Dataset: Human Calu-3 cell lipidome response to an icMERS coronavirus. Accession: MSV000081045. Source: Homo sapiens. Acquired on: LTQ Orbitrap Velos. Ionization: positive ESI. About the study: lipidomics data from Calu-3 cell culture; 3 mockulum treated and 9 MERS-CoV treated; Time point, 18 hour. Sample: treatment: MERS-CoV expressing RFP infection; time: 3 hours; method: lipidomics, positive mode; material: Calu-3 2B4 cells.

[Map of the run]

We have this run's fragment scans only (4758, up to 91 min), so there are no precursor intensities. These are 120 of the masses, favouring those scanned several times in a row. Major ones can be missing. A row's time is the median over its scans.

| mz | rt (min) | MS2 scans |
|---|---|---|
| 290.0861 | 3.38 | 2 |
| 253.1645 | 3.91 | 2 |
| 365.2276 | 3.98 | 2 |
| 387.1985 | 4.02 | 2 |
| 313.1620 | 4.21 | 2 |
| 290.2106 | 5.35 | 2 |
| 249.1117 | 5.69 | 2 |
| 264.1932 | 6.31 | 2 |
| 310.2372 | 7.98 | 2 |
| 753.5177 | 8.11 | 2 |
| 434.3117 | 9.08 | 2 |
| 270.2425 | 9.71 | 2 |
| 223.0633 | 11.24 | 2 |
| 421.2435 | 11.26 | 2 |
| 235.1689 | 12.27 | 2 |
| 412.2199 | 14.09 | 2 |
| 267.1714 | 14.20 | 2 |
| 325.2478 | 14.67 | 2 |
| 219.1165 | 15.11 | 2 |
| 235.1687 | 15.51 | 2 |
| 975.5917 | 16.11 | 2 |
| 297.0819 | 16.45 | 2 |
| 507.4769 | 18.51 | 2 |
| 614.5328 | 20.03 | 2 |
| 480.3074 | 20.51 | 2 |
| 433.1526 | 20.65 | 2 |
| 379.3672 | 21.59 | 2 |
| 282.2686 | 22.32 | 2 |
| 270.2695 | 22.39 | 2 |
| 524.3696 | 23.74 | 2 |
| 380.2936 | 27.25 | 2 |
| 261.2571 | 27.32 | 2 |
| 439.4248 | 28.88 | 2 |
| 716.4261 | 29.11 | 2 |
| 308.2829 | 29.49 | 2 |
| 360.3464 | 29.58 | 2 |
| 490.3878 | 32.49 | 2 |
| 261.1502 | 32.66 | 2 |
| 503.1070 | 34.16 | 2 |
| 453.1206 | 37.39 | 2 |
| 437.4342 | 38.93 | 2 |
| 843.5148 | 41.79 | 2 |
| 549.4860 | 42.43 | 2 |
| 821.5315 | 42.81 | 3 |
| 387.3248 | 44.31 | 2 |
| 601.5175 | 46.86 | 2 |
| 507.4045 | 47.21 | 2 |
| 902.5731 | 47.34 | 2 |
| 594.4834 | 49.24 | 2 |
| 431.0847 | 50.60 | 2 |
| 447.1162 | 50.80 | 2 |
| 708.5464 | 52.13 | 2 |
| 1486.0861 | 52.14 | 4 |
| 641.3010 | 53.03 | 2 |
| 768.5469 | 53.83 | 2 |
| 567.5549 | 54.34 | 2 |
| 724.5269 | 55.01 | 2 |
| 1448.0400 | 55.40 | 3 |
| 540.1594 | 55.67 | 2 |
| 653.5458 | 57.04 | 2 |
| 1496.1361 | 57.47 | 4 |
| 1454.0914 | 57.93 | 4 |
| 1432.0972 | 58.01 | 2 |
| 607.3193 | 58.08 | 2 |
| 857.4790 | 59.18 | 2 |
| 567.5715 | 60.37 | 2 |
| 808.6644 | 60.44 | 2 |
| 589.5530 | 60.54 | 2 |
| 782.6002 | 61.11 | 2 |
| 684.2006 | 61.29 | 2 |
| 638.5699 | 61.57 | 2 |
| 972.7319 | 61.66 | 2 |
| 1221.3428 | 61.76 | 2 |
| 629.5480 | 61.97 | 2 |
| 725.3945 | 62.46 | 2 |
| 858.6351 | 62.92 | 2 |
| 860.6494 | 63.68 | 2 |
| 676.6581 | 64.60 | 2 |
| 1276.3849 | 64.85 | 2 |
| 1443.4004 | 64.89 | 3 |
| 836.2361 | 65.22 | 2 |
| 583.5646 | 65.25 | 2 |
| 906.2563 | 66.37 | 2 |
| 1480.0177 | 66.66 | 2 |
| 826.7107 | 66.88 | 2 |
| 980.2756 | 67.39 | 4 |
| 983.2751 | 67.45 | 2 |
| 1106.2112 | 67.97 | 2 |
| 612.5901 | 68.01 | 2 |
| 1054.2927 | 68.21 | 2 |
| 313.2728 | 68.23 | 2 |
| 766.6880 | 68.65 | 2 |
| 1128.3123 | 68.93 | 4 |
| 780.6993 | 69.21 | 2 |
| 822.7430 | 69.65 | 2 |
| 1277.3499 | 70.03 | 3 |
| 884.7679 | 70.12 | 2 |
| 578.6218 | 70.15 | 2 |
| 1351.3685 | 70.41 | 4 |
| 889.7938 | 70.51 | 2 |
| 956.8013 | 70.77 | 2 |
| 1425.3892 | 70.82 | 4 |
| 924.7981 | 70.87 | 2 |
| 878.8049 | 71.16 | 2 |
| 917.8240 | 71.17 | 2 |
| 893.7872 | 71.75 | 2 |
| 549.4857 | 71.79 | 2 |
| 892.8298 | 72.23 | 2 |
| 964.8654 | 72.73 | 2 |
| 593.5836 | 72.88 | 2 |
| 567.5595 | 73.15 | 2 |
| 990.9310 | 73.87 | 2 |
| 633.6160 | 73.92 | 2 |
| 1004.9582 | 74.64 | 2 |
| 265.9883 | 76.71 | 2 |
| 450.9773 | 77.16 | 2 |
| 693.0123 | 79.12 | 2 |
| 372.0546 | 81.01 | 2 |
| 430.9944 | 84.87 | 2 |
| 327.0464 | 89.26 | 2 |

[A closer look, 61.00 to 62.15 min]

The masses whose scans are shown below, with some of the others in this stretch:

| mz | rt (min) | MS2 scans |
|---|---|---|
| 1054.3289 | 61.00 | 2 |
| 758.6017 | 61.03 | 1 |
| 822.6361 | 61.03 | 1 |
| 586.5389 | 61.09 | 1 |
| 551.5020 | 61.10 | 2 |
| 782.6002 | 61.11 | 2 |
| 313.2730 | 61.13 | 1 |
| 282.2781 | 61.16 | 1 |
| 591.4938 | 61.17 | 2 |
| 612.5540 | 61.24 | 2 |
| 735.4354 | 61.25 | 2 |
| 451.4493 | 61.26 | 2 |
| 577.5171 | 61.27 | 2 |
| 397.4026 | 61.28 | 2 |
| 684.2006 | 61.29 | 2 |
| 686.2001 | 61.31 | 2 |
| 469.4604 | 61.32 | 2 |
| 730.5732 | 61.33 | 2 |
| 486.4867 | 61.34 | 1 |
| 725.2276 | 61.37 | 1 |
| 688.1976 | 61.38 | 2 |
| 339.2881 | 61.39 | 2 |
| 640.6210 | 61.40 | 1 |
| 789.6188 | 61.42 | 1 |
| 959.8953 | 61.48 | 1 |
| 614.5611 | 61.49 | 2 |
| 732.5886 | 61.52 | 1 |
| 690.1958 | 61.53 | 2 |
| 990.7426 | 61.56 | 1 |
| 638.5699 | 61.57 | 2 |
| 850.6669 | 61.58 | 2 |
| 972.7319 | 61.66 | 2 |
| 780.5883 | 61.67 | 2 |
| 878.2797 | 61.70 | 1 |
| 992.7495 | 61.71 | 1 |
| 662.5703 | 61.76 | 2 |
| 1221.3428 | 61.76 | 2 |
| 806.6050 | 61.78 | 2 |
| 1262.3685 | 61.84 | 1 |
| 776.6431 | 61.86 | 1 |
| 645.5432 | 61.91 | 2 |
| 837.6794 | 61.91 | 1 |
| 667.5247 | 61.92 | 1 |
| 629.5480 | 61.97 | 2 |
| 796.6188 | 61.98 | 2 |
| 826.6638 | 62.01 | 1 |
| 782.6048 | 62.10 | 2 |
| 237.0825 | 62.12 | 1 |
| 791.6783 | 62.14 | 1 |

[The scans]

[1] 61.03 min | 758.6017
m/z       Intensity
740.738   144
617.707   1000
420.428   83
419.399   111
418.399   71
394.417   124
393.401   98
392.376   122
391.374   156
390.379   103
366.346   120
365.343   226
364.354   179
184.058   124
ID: Ion formula probably C43H85NO7P+. This scan alone may not settle the call. Some main peaks are unassigned, so the spectrum may be mixed.

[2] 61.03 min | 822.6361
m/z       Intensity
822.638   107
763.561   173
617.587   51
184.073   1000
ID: Likely the lipid PC O-40:5 (C48H88NO7P, [M+H]+). This scan alone may not settle the call.
Assigned peaks: 822.638 C48H89NO7P+ precursor | 617.587 C41H77O3+ | 184.073 C5H15NO4P+

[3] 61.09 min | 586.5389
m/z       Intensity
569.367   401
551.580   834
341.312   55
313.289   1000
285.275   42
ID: Likely formula C35H68O5 ([M+NH4]+, ion C35H72NO5+). Some main peaks are unassigned, so the spectrum may be mixed.

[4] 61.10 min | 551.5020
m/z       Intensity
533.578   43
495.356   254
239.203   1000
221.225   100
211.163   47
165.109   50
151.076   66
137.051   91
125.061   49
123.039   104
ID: Ion formula probably C35H67O4+. This scan alone may not settle the call.

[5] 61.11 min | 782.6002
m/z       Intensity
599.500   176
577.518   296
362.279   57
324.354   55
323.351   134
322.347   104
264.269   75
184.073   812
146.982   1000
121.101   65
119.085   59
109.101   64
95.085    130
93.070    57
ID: Ion formula probably C45H85NO7P+. Likely class: Glycerophospholipids. This scan alone may not settle the call.
Assigned peaks: 577.518 C37H69O4+ | 322.347 C22H44N+ | 264.269 C18H34N+ | 184.073 C5H15NO4P+ | 121.101 C9H13+ | 119.085 C9H11+ | 109.101 C8H13+ | 95.085 C7H11+ | 93.070 C7H9+

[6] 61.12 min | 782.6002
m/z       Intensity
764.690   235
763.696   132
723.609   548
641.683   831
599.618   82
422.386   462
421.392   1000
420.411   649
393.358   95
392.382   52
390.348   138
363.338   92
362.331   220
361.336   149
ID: Ion formula probably C45H85NO7P+. This scan alone may not settle the call. Some main peaks are unassigned, so the spectrum may be mixed.

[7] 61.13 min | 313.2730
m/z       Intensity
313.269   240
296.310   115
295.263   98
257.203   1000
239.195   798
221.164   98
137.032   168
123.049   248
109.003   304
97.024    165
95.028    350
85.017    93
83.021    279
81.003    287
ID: Composition C19H37O3+; not identified further. This scan alone may not settle the call. Some main peaks are unassigned, so the spectrum may be mixed.

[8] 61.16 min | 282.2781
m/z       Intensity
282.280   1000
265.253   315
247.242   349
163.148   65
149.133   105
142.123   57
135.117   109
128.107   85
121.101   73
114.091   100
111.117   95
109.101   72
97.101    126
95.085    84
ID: Tentatively the lipid FA 18:1 amide (C18H35NO, [M+H]+).
Assigned peaks: 282.280 C18H36NO+ precursor | 265.253 C18H33O+ | 247.242 C18H31+ | 149.133 C11H17+ | 142.123 C8H16NO+ | 135.117 C10H15+ | 128.107 C7H14NO+ | 121.101 C9H13+ | 114.091 C6H12NO+ | 111.117 C8H15+ | 109.101 C8H13+ | 97.101 C7H13+ | 95.085 C7H11+

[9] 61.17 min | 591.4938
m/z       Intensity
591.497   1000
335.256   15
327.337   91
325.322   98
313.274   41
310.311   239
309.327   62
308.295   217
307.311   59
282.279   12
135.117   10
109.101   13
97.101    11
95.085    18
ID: Comes out with scan 3, and together they fit one molecule, C35H68O5, as [M+NH4]+ there and [M+Na]+ here. The ion is then C35H68NaO5+.

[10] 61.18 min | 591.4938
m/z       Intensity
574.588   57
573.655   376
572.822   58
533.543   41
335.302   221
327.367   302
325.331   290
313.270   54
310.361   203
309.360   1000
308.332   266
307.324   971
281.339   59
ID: Appears at about the same time as scan 3, and the two masses fit one molecule, C35H68O5, as [M+NH4]+ there and [M+Na]+ here. The ion is then C35H68NaO5+.

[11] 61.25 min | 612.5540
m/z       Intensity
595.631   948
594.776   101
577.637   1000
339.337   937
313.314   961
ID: Ion formula probably C37H74NO5+. This scan alone may not settle the call. Some main peaks are unassigned, so the spectrum may be mixed.

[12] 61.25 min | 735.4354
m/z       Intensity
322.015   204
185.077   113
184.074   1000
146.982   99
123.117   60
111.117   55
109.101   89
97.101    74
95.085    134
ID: Low-mass fragments fit 123.117 C9H15+, 111.117 C8H15+, 109.101 C8H13+, 97.101 C7H13+, 95.085 C7H11+.

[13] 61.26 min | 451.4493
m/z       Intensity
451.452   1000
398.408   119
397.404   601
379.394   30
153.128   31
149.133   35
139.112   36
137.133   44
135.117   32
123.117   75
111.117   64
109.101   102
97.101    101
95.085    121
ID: Ranked ion formulas (unconfirmed): C30H59O2+, score 0.87. If C30H59O2+: fragments: 397.404 C26H53O2+, 379.394 C26H51O+, 153.128 C10H17O+, 149.133 C11H17+, 139.112 C9H15O+, 137.133 C10H17+, 135.117 C10H15+, 123.117 C9H15+, 111.117 C8H15+, 109.101 C8H13+, 97.101 C7H13+, 95.085 C7H11+.

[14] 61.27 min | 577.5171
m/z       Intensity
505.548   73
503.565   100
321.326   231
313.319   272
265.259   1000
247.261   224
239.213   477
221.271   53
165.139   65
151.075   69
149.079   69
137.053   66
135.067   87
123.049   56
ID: Ion formula probably C37H69O4+. This scan alone may not settle the call.

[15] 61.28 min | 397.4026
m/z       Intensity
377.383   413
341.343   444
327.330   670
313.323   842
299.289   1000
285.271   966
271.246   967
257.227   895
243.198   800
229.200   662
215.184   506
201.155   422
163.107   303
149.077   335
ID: Ion formula probably C26H53O2+. Some main peaks are unassigned, so the spectrum may be mixed.

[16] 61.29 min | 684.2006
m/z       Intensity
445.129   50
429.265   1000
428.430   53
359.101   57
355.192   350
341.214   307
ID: Reads as siloxane background ion. This scan alone may not settle the call.

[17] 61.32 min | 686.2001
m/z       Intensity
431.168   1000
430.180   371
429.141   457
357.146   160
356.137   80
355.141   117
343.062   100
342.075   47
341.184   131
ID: Reads as siloxane background ion. This scan alone may not settle the call.

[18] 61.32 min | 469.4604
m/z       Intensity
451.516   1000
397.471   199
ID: Ion formula probably C30H61O3+. This scan alone may not settle the call. Some main peaks are unassigned, so the spectrum may be mixed.

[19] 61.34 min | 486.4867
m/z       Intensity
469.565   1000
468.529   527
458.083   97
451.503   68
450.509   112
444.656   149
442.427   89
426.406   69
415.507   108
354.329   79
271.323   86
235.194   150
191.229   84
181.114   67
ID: Ion formula probably C30H64NO3+. This scan alone may not settle the call.

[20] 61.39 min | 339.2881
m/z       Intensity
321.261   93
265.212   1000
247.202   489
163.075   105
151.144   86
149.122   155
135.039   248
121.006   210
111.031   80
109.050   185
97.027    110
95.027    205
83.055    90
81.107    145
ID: Composition C21H39O3+; not identified further. This scan alone may not settle the call. Some main peaks are unassigned, so the spectrum may be mixed.

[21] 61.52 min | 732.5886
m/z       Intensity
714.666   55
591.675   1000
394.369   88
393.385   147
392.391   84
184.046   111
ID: Ion formula probably C41H83NO7P+. This scan alone may not settle the call. Some main peaks are unassigned, so the spectrum may be mixed.

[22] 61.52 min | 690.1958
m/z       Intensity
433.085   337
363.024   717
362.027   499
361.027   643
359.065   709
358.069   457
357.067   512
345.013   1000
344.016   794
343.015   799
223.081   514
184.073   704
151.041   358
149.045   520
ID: Low-mass fragments fit 149.045 C5H9O5+.

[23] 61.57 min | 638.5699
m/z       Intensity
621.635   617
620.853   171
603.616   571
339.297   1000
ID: Ion formula probably C39H76NO5+. This scan alone may not settle the call. Some main peaks are unassigned, so the spectrum may be mixed.

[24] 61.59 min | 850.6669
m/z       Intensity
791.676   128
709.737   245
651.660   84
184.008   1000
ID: Ion formula probably C50H93NO7P+. This scan alone may not settle the call.

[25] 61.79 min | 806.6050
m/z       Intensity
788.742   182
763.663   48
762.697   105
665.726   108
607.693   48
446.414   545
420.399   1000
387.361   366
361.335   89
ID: Ion formula probably C47H85NO7P+.

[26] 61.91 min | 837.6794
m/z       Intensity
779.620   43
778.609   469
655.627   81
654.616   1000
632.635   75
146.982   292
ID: Likely the lipid SM 42:1;O2 (C47H95N2O6P, [M+Na]+).
Assigned peaks: 778.609 C44H86NNaO6P+ | 654.616 C42H81NNaO2+ | 146.982 C2H5NaO4P+

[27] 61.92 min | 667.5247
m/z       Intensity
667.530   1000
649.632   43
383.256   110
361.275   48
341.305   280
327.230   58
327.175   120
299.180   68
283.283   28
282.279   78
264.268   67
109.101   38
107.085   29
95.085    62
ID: Ion formula probably C41H72NaO5+.
Assigned peaks: 667.530 C41H72NaO5+ precursor | 383.256 C23H36NaO3+ | 361.275 C23H37O3+ | 341.305 C21H41O3+ | 327.230 C20H32NaO2+ | 109.101 C8H13+ | 107.085 C8H11+ | 95.085 C7H11+

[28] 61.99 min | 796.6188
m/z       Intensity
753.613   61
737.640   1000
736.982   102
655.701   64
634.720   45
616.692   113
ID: Ion formula probably C44H88NNaO7P+. This scan alone may not settle the call. Some main peaks are unassigned, so the spectrum may be mixed.

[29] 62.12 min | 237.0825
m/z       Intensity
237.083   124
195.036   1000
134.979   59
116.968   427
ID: Reads as inorganic or metal-containing ion.

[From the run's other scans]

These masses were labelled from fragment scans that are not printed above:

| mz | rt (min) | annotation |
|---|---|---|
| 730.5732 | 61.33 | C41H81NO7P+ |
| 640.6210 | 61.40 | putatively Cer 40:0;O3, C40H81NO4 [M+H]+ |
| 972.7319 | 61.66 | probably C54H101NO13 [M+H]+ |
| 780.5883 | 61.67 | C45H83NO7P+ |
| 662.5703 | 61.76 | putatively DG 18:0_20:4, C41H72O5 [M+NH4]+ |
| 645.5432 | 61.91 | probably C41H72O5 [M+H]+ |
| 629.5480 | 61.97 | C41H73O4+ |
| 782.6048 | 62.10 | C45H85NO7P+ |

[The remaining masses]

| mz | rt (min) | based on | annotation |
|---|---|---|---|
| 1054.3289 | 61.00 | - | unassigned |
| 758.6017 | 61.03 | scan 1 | tentatively C43H85NO7P+ (the spectrum may be mixed) |
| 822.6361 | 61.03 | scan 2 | likely PC O-40:5, C48H88NO7P [M+H]+ |
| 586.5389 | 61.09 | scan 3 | probably C35H68O5 [M+NH4]+ (the spectrum may be mixed) |
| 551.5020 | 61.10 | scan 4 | tentatively C35H67O4+ |
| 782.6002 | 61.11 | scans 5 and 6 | tentatively C45H85NO7P+ |
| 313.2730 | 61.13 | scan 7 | probably C19H37O3+ (the spectrum may be mixed) |
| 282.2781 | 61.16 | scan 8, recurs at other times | tentatively FA 18:1 amide, C18H35NO [M+H]+, usually a lab contaminant (perhaps background, or a peak's tail) |
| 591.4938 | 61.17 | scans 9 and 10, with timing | probably [M+Na]+ of the molecule that gives 586.5389 (C35H68O5) |
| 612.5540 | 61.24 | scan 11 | tentatively C37H74NO5+ (the spectrum may be mixed) |
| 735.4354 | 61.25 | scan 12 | unassigned |
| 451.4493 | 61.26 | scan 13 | unassigned |
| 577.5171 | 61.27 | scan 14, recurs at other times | tentatively C37H69O4+ (perhaps background, or a peak's tail) |
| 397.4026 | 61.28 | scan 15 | tentatively C26H53O2+ (the spectrum may be mixed) |
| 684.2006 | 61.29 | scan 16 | probably a siloxane background ion |
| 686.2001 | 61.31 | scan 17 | probably a siloxane background ion |
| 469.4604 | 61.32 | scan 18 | tentatively C30H61O3+ (the spectrum may be mixed) |
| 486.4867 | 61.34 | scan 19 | tentatively C30H64NO3+ |
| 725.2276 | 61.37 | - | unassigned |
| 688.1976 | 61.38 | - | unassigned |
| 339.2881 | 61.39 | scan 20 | probably C21H39O3+ (the spectrum may be mixed) |
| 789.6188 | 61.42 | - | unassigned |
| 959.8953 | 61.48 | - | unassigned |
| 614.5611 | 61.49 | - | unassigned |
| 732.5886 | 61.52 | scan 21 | tentatively C41H83NO7P+ (the spectrum may be mixed) |
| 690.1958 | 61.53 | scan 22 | unassigned |
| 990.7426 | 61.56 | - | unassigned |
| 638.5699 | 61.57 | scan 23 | tentatively C39H76NO5+ (the spectrum may be mixed) |
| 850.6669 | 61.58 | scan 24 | tentatively C50H93NO7P+ |
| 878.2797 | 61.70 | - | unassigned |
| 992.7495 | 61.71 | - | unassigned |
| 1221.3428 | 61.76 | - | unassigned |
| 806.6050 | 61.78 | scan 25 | tentatively C47H85NO7P+ |
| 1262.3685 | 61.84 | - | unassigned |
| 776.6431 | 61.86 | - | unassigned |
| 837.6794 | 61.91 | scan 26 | likely SM 42:1;O2, C47H95N2O6P [M+Na]+ |
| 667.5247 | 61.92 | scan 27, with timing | probably [M+Na]+ of the molecule that gives 645.5432 (C41H72O5) |
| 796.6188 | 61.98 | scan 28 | tentatively C44H88NNaO7P+ (the spectrum may be mixed) |
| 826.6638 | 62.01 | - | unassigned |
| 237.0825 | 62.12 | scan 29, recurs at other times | probably an inorganic or metal-containing ion (perhaps background, or a peak's tail) |
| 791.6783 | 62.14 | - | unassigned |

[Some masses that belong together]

- At 61.09 min, 2 masses probably come from one molecule, C35H68O5: 586.5389 [M+NH4]+ and 591.4938 [M+Na]+.
- At 61.91 min, 2 masses probably come from one molecule, C41H72O5: 645.5432 [M+H]+ and 667.5247 [M+Na]+.